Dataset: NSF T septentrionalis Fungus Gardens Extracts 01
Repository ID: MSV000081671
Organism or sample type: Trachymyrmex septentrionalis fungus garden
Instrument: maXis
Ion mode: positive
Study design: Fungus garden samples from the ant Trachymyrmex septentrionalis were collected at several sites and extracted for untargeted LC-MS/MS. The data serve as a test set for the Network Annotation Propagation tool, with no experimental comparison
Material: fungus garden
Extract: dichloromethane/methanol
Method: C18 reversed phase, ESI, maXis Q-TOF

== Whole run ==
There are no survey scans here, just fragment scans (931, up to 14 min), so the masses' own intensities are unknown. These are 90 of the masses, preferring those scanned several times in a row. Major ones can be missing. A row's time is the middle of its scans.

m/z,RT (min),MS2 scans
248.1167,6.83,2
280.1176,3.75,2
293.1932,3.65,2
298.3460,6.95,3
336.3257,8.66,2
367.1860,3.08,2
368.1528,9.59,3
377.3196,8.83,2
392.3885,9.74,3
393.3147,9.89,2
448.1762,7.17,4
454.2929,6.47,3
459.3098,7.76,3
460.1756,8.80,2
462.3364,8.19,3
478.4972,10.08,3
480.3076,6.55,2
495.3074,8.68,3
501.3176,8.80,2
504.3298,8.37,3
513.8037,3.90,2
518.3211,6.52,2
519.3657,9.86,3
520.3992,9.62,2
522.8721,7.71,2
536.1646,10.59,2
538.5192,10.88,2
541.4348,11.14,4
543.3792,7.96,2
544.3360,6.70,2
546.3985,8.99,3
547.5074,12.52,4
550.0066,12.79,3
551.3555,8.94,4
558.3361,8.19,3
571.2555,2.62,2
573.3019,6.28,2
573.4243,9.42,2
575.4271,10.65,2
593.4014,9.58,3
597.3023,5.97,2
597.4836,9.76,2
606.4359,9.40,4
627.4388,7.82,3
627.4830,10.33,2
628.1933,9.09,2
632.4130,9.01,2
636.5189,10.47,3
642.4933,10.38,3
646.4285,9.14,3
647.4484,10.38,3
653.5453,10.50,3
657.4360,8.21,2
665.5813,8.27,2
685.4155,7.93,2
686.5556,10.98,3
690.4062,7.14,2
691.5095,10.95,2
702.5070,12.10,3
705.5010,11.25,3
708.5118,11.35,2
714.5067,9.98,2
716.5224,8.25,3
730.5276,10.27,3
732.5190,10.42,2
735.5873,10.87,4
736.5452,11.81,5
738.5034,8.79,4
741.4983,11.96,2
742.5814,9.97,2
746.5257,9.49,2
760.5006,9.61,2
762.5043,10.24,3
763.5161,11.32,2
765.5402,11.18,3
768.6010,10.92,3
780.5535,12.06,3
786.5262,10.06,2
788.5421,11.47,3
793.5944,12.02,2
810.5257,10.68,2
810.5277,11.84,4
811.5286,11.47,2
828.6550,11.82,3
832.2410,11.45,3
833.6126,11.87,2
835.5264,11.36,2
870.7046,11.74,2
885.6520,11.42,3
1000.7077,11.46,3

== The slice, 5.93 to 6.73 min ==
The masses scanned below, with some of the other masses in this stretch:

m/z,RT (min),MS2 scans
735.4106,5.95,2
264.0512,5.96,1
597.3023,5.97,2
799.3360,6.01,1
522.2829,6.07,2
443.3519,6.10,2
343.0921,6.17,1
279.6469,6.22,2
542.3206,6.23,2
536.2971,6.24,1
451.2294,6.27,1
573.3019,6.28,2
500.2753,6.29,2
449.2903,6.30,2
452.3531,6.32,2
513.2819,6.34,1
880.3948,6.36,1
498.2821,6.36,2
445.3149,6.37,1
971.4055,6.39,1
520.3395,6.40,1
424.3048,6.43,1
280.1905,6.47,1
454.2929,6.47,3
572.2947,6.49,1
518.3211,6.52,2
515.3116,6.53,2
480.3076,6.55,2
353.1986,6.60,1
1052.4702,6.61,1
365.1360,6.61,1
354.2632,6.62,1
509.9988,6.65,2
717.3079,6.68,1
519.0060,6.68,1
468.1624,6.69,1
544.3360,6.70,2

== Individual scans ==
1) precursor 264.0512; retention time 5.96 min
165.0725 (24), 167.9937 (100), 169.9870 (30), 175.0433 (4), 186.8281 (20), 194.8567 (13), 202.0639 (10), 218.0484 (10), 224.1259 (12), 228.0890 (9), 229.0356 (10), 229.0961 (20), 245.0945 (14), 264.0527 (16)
Ion formula probably C13H14NOS2+. A better scan would help confirm this. (p = 0.73).
Chance of each structure for C13H13NOS2 [M+H]+: 0.29 2-(1,3-benzothiazol-2-ylsulfanyl)cyclohexan-1-one, O=C1CCCCC1Sc1nc2ccccc2s1; 0.71 none of these
Peaks: 264.0527: C13H14NOS2+ (precursor); 167.9937: C7H6NS2+; 165.0725: C10H13S+

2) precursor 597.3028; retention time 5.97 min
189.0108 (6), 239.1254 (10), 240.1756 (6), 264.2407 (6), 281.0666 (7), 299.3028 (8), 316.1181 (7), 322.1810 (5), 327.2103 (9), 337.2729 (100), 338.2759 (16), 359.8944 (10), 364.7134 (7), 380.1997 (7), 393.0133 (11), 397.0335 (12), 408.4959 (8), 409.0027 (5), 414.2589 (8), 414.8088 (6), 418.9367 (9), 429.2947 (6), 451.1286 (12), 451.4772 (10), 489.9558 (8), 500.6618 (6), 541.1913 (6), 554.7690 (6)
A weak lead: LPI 18:2, C27H49O12P, [M+H]+. (p = 0.63).
Peaks: 337.2729: C21H37O3+; 327.2103: C25H27+; 281.0666: C13H13O7+

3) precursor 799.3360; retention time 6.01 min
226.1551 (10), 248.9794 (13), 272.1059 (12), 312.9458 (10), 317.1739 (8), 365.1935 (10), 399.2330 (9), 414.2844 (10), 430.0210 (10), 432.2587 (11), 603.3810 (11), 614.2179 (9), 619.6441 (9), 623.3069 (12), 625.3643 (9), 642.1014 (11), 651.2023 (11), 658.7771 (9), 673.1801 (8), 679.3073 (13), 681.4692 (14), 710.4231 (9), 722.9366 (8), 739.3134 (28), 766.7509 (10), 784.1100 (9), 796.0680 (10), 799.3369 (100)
Mass differences fit C2H4O2 to 739.3134, C6H8O6 to 623.3069.

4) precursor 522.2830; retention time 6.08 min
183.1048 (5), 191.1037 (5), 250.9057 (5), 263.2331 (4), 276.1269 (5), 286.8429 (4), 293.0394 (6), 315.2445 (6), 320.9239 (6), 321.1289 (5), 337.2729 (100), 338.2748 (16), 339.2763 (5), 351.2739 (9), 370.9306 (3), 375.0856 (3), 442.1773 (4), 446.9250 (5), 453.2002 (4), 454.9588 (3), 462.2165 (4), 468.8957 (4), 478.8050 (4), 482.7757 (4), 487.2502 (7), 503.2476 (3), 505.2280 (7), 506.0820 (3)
Ion formula probably C24H45NO9P+. (p = 0.75). Class: Glycerophospholipids.
Peaks: 351.2739: C18H39O6+; 337.2729: C21H37O3+

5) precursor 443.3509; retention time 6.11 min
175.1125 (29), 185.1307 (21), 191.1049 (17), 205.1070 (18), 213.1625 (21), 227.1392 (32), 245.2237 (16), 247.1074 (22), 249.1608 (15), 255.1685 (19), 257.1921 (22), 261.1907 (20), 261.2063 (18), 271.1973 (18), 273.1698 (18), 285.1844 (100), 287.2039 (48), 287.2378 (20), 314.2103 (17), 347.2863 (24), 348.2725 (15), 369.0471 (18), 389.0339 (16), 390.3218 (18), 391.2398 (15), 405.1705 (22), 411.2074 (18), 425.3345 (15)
The ion is C29H47O3+. Much of the strong signal is not assigned to this ion.

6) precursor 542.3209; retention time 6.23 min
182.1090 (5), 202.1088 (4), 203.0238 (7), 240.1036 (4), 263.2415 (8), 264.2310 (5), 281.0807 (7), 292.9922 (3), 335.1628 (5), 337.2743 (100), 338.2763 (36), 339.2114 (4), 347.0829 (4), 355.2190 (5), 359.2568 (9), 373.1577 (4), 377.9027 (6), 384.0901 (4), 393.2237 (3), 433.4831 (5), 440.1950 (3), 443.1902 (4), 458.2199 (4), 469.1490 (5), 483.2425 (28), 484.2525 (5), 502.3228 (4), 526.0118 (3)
Likely formula C26H50NO7P ([M+Na]+, ion C26H50NNaO7P+). (p = 0.86). Class: Glycerophospholipids.
Peaks: 337.2743: C21H37O3+; 335.1628: C15H28O6P+; 264.2310: C17H30NO+

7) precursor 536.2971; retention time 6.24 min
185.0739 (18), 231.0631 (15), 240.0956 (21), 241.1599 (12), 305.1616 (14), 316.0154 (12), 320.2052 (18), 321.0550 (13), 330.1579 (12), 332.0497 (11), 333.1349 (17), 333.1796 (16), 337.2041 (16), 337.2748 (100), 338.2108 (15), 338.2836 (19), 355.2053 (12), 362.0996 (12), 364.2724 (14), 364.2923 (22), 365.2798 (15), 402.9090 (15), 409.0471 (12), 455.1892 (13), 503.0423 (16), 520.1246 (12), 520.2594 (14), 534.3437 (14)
Ion formula probably C25H47NO9P+. A better scan would help confirm this. (p = 0.69).
Peaks: 365.2798: C19H42O4P+; 338.2836: C24H36N+; 338.2108: C22H28NO2+; 337.2748: C21H37O3+; 337.2041: C22H27NO2+•; 333.1349: C14H24NO6P+•; 330.1579: C16H27O5P+•; 320.2052: C15H30NO6+; 231.0631: C6H16O7P+

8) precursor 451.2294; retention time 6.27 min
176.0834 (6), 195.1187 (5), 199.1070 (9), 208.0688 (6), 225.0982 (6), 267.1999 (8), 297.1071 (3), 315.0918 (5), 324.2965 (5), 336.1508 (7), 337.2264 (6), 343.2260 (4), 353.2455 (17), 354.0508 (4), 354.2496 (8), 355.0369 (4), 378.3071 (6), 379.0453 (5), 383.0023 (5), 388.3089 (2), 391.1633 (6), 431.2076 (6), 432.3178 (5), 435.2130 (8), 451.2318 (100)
Ion formula probably C22H36NaO8+. Another ion of the same compound would help confirm this.

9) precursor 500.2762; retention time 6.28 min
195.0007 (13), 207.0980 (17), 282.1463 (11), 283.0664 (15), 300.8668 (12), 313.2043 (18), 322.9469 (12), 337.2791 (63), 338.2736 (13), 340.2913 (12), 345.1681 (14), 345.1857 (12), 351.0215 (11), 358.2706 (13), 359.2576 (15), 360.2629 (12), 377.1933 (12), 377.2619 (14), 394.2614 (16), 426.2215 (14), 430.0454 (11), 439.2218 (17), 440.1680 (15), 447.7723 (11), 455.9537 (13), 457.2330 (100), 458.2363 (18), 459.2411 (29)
Ion formula probably C23H44NNaO7P+. A better scan would help confirm this.

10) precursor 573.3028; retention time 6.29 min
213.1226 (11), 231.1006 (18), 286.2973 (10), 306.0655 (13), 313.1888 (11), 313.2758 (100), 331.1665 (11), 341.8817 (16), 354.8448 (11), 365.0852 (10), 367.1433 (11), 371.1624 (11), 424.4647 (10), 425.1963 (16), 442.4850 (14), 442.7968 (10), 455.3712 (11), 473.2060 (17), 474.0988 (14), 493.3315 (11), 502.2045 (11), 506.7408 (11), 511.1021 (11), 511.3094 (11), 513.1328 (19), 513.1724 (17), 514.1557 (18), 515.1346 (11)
Ion formula probably C25H50O12P+. A better scan would help confirm this. Much of the strong signal is not assigned to this ion.

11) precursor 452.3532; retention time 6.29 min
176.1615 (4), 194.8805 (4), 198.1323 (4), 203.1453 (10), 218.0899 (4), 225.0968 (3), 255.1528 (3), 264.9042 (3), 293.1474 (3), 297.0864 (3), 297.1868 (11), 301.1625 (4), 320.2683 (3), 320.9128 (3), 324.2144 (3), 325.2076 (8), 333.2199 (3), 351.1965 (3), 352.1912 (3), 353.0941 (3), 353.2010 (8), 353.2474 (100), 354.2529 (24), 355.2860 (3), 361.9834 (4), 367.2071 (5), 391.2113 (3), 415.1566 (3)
Ion formula probably C30H46NO2+. A better scan would help confirm this. (p = 0.76).
Peaks: 353.2474: C24H33O2+

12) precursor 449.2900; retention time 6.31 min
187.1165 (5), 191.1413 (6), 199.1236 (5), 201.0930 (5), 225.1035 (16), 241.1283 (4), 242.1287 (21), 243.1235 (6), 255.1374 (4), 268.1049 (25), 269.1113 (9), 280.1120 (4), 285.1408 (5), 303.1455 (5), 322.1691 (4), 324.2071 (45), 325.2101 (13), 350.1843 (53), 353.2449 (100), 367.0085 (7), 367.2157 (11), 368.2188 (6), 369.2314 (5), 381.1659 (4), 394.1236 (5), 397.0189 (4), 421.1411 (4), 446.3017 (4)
Tentatively O=C(Nc1ccc(Cc2ccc(NC(=O)NC3CCCCC3)cc2)cc1)NC1CCCCC1 (C27H36N4O2, [M+H]+). A better scan would help confirm this. (p = 0.52).
Chance of each structure for C27H36N4O2 [M+H]+: 0.52 O=C(Nc1ccc(Cc2ccc(NC(=O)NC3CCCCC3)cc2)cc1)NC1CCCCC1; 0.48 none of these
Peaks: 369.2314: C26H29N2+; 367.2157: C26H27N2+; 353.2449: C22H31N3O+•; 350.1843: C21H24N3O2+; 324.2071: C20H26N3O+; 243.1235: C13H15N4O+; 242.1287: C14H16N3O+; 199.1236: C13H15N2+

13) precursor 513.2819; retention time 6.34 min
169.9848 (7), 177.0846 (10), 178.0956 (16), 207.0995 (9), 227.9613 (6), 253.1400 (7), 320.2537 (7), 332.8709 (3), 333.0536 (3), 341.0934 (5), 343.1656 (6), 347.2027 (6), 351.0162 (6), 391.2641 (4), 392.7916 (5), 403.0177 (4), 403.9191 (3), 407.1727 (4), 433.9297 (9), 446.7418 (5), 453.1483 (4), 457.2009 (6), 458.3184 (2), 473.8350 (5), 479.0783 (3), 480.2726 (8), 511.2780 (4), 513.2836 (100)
Ion formula probably C28H42NaO7+.

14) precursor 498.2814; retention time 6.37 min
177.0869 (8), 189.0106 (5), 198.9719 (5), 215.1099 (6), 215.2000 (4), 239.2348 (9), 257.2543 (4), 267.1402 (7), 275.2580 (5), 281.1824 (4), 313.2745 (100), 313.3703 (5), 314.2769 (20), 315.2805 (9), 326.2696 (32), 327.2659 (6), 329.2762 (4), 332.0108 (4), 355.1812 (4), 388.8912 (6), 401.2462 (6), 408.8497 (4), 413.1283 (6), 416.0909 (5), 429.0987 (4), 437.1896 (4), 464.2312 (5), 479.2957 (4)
Probably LPS 16:0, C22H44NO9P, as [M+H]+. (p = 0.75).
Peaks: 401.2462: C21H38O5P+; 326.2696: C19H36NO3+; 313.2745: C19H37O3+; 275.2580: C16H35O3+; 215.2000: C13H27O2+

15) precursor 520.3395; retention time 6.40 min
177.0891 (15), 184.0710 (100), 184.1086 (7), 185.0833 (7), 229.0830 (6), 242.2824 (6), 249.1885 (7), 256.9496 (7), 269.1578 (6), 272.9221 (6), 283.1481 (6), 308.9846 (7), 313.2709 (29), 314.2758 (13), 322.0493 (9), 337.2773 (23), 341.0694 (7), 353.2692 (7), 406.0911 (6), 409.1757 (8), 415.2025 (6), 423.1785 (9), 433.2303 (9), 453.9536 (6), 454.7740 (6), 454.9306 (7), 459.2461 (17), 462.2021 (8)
The ion is C26H51NO7P+.

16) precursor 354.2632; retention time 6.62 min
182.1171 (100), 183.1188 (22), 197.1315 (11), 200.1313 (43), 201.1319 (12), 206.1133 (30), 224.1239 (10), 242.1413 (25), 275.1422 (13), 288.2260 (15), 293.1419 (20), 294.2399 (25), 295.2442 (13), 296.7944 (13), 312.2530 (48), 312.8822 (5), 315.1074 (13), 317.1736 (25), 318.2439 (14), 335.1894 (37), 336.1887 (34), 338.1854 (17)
The ion is C20H36NO4+. Much of the strong signal is not assigned to this ion.

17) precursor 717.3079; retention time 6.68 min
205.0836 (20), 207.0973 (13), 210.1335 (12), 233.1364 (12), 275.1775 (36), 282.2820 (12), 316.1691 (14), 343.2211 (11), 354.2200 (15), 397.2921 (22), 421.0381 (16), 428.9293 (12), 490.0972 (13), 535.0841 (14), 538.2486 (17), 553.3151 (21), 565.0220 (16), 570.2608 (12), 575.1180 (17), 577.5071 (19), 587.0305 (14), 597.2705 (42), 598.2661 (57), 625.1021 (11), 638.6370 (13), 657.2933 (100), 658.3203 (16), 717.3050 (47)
Ion formula probably C35H50NaO14+.

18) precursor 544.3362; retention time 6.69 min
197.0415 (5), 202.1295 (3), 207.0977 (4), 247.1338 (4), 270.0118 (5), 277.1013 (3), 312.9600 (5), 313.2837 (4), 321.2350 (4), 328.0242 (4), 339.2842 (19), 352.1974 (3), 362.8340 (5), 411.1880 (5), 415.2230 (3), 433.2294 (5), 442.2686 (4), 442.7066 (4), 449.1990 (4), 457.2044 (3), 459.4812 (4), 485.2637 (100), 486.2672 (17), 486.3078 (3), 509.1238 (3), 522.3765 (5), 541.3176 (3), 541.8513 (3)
Probably LPC 18:1, C26H52NO7P, as [M+Na]+. (p = 0.75).
Peaks: 485.2637: C23H43NaO7P+

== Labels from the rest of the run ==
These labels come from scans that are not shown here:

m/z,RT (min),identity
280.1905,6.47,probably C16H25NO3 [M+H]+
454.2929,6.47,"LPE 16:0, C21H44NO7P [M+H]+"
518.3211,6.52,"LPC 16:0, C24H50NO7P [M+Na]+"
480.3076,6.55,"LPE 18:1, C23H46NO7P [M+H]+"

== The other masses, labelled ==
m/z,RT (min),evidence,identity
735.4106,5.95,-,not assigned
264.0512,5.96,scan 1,tentatively C13H14NOS2+
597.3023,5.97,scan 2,"tentatively LPI 18:2, C27H49O12P [M+H]+"
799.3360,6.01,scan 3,not assigned
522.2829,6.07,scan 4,tentatively C24H45NO9P+
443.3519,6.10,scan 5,probably C29H47O3+ (the spectrum may be mixed)
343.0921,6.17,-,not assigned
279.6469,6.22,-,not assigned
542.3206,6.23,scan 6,probably C26H50NO7P [M+Na]+
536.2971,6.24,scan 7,tentatively C25H47NO9P+
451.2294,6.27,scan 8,tentatively C22H36NaO8+
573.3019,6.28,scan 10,tentatively C25H50O12P+ (the spectrum may be mixed)
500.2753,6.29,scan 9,tentatively C23H44NNaO7P+
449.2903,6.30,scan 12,"tentatively O=C(Nc1ccc(Cc2ccc(NC(=O)NC3CCCCC3)cc2)cc1)NC1CCCCC1, C27H36N4O2 [M+H]+, usually a lab contaminant"
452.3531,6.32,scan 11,tentatively C30H46NO2+
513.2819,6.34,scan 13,tentatively C28H42NaO7+
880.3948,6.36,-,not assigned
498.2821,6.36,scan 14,"likely LPS 16:0, C22H44NO9P [M+H]+"
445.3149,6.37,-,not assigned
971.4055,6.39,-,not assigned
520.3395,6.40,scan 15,probably C26H51NO7P+
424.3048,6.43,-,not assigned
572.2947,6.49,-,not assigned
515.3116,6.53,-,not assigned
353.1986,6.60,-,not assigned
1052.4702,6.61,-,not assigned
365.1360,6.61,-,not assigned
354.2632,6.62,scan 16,probably C20H36NO4+ (the spectrum may be mixed)
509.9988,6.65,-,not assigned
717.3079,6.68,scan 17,tentatively C35H50NaO14+
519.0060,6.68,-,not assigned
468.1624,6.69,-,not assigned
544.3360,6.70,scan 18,"likely LPC 18:1, C26H52NO7P [M+Na]+"